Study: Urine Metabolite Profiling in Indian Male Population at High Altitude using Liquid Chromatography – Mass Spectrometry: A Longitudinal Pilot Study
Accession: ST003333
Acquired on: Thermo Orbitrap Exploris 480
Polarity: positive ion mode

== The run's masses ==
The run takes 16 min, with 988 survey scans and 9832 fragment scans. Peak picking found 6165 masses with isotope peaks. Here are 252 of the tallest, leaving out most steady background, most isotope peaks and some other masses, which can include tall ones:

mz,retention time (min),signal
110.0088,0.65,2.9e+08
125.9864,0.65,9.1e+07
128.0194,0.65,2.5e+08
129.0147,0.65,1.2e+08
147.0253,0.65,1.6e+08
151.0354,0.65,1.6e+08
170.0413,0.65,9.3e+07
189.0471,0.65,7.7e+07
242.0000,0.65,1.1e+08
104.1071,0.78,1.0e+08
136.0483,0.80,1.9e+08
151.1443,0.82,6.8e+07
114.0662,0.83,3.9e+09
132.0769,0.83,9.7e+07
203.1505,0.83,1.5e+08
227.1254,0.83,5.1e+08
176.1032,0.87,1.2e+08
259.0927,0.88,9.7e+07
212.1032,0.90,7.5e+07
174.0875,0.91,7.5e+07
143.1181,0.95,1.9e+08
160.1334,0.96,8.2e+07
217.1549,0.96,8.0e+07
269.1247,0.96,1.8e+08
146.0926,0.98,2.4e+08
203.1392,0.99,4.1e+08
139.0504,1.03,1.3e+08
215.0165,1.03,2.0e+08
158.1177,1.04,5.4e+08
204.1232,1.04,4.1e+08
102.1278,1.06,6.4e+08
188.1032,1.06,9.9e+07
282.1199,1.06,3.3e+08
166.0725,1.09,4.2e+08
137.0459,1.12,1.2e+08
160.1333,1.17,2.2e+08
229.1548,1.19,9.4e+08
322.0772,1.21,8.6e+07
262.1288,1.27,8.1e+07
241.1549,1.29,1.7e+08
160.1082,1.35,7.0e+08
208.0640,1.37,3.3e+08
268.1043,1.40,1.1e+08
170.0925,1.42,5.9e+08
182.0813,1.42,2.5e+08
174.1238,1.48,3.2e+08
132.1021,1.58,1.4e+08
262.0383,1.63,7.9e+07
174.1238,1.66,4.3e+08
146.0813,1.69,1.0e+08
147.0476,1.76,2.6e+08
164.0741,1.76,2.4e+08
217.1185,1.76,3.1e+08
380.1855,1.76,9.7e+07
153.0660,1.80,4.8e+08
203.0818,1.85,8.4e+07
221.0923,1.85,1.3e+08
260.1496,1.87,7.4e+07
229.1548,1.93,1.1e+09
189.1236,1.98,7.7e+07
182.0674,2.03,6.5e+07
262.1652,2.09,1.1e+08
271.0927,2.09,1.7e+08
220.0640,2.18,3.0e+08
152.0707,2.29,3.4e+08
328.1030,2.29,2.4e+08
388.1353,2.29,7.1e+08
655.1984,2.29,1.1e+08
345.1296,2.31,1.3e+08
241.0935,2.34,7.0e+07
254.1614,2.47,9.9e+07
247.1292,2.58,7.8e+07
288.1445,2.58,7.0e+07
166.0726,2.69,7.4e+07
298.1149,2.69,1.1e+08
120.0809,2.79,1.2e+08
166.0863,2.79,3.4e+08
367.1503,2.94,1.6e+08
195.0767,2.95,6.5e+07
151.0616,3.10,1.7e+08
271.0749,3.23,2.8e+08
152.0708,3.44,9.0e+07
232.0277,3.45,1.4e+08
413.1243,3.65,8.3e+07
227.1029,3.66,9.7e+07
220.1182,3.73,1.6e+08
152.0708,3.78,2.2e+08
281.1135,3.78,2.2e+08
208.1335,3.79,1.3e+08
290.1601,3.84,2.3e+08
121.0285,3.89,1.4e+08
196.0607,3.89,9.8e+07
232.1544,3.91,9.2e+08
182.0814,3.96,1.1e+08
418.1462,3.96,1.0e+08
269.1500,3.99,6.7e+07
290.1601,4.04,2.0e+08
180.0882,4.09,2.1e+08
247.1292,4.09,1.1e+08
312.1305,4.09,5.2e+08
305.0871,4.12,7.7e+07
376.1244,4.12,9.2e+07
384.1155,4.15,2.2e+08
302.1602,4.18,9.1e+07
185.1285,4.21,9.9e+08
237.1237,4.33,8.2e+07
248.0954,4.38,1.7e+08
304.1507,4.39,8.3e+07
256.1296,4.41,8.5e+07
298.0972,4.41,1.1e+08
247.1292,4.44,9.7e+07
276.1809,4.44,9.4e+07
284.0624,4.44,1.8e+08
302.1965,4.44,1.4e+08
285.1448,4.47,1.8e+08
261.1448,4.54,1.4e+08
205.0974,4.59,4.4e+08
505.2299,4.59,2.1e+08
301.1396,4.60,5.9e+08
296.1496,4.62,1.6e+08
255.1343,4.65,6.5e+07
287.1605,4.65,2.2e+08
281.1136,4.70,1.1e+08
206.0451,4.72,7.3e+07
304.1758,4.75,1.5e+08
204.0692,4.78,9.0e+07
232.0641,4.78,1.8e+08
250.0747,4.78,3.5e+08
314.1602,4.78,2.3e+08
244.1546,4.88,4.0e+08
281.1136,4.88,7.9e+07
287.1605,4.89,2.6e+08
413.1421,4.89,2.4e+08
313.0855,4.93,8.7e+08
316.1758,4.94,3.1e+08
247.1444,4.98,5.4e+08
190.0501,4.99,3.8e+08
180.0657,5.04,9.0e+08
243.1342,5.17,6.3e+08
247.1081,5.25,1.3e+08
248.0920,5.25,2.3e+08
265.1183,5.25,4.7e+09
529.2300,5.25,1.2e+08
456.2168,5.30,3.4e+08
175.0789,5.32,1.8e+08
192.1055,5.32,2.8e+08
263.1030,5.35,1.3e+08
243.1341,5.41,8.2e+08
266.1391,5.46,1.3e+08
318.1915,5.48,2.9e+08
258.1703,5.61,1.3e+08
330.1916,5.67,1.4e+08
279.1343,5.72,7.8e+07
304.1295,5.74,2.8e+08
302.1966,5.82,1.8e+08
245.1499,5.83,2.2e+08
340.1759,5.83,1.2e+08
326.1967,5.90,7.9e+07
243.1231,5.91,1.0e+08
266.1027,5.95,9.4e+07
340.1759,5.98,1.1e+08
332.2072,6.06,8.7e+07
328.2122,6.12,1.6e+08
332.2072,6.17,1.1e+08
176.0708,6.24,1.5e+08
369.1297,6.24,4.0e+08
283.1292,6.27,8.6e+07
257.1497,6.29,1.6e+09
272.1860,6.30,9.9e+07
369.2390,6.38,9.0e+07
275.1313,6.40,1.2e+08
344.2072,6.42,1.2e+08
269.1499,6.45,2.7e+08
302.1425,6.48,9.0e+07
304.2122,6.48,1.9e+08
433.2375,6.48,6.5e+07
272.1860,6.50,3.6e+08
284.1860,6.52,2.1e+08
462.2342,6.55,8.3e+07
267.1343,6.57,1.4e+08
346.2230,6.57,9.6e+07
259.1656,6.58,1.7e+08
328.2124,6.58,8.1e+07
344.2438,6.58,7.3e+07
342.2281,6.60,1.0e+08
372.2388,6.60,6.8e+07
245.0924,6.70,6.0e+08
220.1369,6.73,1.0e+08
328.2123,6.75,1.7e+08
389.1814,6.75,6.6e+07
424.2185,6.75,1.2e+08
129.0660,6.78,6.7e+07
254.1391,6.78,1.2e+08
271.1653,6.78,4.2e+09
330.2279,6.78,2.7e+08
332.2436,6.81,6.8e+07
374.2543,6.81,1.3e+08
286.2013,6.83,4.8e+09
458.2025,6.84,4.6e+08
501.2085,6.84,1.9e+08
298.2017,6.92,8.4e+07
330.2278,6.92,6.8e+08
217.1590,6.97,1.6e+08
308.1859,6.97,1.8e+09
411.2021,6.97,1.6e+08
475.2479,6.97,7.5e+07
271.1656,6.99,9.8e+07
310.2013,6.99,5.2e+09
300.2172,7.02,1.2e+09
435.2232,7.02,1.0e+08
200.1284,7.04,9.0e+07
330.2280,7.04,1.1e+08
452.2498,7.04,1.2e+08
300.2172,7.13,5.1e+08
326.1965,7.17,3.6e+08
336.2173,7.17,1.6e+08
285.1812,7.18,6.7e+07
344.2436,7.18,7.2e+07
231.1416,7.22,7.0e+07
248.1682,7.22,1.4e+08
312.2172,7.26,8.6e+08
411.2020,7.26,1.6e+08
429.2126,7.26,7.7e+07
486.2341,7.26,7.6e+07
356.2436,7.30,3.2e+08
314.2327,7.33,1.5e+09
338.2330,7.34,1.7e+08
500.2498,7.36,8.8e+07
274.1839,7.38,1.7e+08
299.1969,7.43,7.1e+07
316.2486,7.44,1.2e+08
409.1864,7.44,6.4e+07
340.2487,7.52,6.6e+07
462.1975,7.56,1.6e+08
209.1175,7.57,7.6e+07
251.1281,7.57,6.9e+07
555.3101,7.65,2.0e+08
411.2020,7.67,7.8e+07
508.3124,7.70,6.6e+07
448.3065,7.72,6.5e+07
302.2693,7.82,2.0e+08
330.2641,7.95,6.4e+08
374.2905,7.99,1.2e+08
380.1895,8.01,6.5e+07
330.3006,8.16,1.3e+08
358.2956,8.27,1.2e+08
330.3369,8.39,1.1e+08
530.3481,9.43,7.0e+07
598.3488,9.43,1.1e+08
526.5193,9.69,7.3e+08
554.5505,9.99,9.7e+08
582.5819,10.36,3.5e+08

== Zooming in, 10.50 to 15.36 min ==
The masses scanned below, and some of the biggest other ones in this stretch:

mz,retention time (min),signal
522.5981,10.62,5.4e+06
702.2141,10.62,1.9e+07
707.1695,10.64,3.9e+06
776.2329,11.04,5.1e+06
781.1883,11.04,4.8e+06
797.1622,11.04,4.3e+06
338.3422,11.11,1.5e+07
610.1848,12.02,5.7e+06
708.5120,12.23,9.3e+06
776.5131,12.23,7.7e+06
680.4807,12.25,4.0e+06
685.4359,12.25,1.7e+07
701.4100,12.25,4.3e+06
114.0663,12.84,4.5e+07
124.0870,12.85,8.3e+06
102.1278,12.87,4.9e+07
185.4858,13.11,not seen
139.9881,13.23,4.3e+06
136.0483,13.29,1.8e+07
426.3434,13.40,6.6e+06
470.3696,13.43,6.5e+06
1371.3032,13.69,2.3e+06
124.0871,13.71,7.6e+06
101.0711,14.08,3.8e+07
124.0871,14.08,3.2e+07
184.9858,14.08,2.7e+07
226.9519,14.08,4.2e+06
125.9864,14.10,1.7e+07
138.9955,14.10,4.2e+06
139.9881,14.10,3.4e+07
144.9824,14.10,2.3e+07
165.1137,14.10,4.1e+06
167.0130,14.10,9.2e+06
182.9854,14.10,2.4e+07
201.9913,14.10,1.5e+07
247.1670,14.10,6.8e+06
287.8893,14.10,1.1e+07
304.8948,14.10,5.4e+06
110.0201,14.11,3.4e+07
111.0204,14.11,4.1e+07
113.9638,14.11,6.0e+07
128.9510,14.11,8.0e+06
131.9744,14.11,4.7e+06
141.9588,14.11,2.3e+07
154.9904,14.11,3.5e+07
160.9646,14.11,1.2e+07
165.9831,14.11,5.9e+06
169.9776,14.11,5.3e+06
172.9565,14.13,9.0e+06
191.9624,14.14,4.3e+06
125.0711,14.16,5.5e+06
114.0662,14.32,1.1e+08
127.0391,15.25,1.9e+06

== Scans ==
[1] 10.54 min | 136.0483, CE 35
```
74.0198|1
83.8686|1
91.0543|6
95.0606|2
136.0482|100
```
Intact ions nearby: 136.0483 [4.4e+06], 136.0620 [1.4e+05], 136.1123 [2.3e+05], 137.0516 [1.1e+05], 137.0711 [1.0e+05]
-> Ion formula C4H7N3NaO+; adduct and structure open. Another ion of the same compound would help confirm this.

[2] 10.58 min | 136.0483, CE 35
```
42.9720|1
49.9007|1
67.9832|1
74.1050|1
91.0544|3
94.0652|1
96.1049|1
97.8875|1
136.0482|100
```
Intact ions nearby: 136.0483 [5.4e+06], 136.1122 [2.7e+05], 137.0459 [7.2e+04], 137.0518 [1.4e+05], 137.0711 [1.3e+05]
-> Ion formula C4H7N3NaO+; adduct and structure open. Another ion of the same compound would help confirm this.

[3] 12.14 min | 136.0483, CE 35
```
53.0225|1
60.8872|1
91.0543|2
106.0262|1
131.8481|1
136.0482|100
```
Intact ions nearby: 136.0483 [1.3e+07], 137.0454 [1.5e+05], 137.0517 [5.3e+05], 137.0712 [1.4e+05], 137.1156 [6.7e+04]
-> Ion formula C4H7N3NaO+; adduct and structure open. Another ion of the same compound would help confirm this.

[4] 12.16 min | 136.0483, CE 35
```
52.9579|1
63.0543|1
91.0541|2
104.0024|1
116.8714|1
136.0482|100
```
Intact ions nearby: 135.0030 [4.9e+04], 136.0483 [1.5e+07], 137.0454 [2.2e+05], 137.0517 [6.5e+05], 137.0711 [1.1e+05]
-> Ion formula C4H7N3NaO+; adduct and structure open. Another ion of the same compound would help confirm this.

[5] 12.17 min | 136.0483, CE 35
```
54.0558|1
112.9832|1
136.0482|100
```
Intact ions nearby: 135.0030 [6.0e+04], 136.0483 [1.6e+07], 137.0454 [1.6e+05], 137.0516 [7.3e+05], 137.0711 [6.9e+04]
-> Ion formula C4H7N3NaO+; adduct and structure open. Another ion of the same compound would help confirm this.

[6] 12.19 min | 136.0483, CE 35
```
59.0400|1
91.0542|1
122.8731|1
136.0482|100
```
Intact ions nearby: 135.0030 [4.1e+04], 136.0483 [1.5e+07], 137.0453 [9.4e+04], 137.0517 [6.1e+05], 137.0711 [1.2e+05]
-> Ion formula C4H7N3NaO+; adduct and structure open. Another ion of the same compound would help confirm this.

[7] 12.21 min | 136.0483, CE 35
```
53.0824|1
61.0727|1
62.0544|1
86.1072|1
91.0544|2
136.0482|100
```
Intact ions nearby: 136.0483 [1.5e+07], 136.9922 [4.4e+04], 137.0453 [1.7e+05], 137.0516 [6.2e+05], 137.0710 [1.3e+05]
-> Ion formula C4H7N3NaO+; adduct and structure open. Another ion of the same compound would help confirm this.

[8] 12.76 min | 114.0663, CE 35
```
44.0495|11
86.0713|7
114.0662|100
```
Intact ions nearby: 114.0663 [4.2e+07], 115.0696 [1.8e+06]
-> Likely Creatinine, CN1CC(=O)NC1=N (C4H7N3O, [M+H]+).
Ranked candidates for C4H7N3O [M+H]+: 0.84 Creatinine, CN1CC(=O)NC1=N; 0.16 something else
Peak formulas, by exact mass: m/z 44.0495 C2H6N+; m/z 86.0713 C3H8N3+; m/z 114.0662 C4H8N3O+ (precursor)

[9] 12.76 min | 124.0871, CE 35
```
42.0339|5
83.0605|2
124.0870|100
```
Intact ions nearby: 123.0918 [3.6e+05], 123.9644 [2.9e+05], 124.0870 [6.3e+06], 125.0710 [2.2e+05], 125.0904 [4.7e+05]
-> Ion formula C6H10N3+; adduct and structure open.
Peak formulas, by exact mass: m/z 42.0339 C2H4N+; m/z 83.0605 C4H7N2+; m/z 124.0870 C6H10N3+ (precursor)

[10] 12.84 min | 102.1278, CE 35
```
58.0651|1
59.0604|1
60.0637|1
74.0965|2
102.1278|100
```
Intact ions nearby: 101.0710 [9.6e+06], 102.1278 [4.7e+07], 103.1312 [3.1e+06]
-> Ion C6H16N+, likely [M+H]+ of C6H15N; structure open. Class: Organonitrogen compounds.
Ranked candidates for C6H15N [M+H]+: 0.44 Triethylamine, CCN(CC)CC; 0.14 hexylamine, CCCCCCN; 0.42 something else
Peak formulas, by exact mass: m/z 58.0651 C3H8N+; m/z 74.0965 C4H12N+; m/z 102.1278 C6H16N+ (precursor)

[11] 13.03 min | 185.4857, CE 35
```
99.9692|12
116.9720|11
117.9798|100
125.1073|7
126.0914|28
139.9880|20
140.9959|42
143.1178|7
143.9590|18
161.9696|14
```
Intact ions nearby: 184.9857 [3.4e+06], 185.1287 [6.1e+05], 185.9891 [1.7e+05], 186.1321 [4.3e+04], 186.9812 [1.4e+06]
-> Unassigned.

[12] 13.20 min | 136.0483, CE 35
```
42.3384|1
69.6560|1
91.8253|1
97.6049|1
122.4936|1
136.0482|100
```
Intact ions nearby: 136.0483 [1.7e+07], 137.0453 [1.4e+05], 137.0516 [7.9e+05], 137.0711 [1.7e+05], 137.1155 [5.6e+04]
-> Ion formula C4H7N3NaO+; adduct and structure open. Another ion of the same compound would help confirm this.

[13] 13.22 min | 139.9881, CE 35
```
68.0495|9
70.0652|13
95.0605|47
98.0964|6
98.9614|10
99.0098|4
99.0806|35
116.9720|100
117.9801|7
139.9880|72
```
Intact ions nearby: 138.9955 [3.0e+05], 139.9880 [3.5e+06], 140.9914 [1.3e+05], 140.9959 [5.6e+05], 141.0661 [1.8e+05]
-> Likely inorganic or metal-containing ion. A better scan would help confirm this.

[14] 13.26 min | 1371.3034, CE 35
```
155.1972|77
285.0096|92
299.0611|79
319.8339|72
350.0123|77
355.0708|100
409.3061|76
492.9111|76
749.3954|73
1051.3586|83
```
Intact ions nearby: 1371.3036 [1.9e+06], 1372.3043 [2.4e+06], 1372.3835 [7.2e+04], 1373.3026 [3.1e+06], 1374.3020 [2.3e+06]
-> Likely siloxane background ion. A better scan would help confirm this.

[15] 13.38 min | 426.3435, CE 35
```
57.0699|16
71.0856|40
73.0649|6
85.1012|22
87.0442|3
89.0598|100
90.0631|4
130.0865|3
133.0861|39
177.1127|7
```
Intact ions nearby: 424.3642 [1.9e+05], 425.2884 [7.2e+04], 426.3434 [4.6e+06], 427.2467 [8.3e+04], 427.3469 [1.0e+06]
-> Tentatively CCCCCCCCCOCCOCCOCCOCCOCCOCCO or a related isomer (C21H44O7, [M+NH4]+). Class: Organooxygen compounds.
Ranked candidates for C21H44O7 [M+NH4]+: 0.37 CCCCCCCCCOCCOCCOCCOCCOCCOCCO; 0.04 CC(C)CCCCCCOCCOCCOCCOCCOCCOCCO (in silico); 0.59 something else
Peak formulas, by exact mass: m/z 57.0699 C4H9+; m/z 71.0856 C5H11+; m/z 73.0649 C4H9O+; m/z 85.1012 C6H13+; m/z 89.0598 C4H9O2+; m/z 133.0861 C6H13O3+; m/z 177.1127 C8H17O4+

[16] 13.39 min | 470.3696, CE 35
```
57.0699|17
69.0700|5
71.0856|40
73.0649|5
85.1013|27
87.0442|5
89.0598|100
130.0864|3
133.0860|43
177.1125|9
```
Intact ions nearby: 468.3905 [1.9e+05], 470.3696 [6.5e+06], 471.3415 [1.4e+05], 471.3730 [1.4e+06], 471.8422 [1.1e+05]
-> Tentatively CCCCCCCCCOCCOCCOCCOCCOCCOCCOCCO or a related isomer (C23H48O8, [M+NH4]+). Class: Organooxygen compounds.
Ranked candidates for C23H48O8 [M+NH4]+: 0.41 CCCCCCCCCOCCOCCOCCOCCOCCOCCOCCO; 0.03 CCC(C)CCCCCOCCOCCOCCOCCOCCOCCOCCO (in silico); 0.03 CC(C)CCCCCCOCCOCCOCCOCCOCCOCCOCCO (in silico); 0.53 something else
Peak formulas, by exact mass: m/z 57.0699 C4H9+; m/z 69.0700 C5H9+; m/z 71.0856 C5H11+; m/z 73.0649 C4H9O+; m/z 85.1013 C6H13+; m/z 87.0442 C4H7O2+; m/z 89.0598 C4H9O2+; m/z 133.0860 C6H13O3+; m/z 177.1125 C8H17O4+

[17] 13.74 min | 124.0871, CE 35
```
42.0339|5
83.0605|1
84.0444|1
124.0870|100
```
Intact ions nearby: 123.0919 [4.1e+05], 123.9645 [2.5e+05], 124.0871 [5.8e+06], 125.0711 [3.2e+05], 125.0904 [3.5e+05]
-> Ion formula C6H10N3+; adduct and structure open.
Peak formulas, by exact mass: m/z 42.0339 C2H4N+; m/z 83.0605 C4H7N2+; m/z 124.0870 C6H10N3+ (precursor)

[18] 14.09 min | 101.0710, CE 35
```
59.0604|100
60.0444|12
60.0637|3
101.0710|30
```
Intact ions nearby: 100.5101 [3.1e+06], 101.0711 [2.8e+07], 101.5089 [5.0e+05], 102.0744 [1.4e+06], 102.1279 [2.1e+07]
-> Ion C4H9N2O+, likely [M+H]+ of C4H8N2O; structure open. Class: Carboxylic acids and derivatives.
Peak formulas, by exact mass: m/z 59.0604 C2H7N2+; m/z 60.0444 C2H6NO+; m/z 101.0710 C4H9N2O+ (precursor)

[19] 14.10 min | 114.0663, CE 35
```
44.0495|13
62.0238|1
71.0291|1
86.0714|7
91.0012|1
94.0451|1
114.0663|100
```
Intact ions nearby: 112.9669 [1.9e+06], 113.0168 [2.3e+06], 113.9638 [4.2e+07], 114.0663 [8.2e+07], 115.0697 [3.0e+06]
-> Ion C4H8N3O+, likely [M+H]+ of C4H7N3O; structure open.
Peak formulas, by exact mass: m/z 44.0495 C2H6N+; m/z 86.0714 C3H8N3+; m/z 114.0663 C4H8N3O+ (precursor)

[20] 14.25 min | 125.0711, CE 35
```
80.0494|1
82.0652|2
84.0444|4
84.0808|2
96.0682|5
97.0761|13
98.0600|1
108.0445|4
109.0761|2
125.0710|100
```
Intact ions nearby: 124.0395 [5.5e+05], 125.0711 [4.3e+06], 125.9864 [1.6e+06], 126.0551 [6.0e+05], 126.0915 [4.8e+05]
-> Ion formula C6H9N2O+; adduct and structure open.
Peak formulas, by exact mass: m/z 80.0494 C5H6N+; m/z 82.0652 C5H8N+; m/z 84.0444 C4H6NO+; m/z 97.0761 C5H9N2+; m/z 98.0600 C5H8NO+; m/z 108.0445 C6H6NO+; m/z 125.0710 C6H9N2O+ (precursor)

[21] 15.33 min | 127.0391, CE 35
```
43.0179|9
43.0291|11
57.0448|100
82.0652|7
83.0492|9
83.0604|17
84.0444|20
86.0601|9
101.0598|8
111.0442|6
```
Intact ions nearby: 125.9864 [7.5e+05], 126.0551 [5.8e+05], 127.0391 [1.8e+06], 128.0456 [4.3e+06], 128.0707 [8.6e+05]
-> Best ion formula, uncertain: C6H7O3+. This spectrum alone may not be enough to confirm it. Some main peaks are unassigned, so the spectrum may be mixed.

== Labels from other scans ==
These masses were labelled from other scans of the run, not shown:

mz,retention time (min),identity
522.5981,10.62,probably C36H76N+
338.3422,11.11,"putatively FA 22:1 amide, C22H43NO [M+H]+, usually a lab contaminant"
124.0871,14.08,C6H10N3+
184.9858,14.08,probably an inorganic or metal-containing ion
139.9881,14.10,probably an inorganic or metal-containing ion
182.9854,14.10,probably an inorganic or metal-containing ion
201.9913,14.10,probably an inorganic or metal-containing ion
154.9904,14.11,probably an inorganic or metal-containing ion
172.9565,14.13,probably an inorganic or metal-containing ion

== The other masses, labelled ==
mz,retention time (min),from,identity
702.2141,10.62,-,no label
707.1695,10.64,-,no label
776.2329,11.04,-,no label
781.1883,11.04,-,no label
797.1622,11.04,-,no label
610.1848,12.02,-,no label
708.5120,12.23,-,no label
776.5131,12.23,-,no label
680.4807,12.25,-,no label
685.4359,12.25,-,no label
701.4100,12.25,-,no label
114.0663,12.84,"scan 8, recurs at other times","likely Creatinine, C4H7N3O [M+H]+ (perhaps background, or a peak's tail)"
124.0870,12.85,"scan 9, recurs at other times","C6H10N3+ (perhaps background, or a peak's tail)"
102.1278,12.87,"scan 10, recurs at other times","probably C6H15N [M+H]+ (perhaps background, or a peak's tail)"
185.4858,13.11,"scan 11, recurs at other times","no label (perhaps background, or a peak's tail)"
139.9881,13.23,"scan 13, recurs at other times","probably an inorganic or metal-containing ion (perhaps background, or a peak's tail)"
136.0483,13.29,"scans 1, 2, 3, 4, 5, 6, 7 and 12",probably C4H7N3NaO+
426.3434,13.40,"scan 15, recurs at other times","tentatively CCCCCCCCCOCCOCCOCCOCCOCCOCCO or an isomer, C21H44O7 [M+NH4]+, usually a lab contaminant (perhaps background, or a peak's tail)"
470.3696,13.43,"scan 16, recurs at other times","tentatively CCCCCCCCCOCCOCCOCCOCCOCCOCCOCCO or an isomer, C23H48O8 [M+NH4]+, usually a lab contaminant (perhaps background, or a peak's tail)"
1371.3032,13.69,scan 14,probably a siloxane background ion
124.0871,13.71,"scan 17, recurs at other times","C6H10N3+ (perhaps background, or a peak's tail)"
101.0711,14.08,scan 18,probably C4H8N2O [M+H]+
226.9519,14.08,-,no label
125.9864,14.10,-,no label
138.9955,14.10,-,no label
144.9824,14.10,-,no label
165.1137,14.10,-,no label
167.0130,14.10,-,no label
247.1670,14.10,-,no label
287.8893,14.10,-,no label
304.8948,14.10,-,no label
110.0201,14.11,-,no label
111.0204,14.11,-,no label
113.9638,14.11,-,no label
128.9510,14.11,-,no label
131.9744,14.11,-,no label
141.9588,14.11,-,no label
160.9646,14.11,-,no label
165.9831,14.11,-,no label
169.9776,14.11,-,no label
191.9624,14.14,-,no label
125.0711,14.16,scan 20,C6H9N2O+
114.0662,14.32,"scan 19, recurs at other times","probably C4H7N3O [M+H]+ (perhaps background, or a peak's tail)"
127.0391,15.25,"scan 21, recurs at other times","tentatively C6H7O3+ (the spectrum may be mixed) (perhaps background, or a peak's tail)"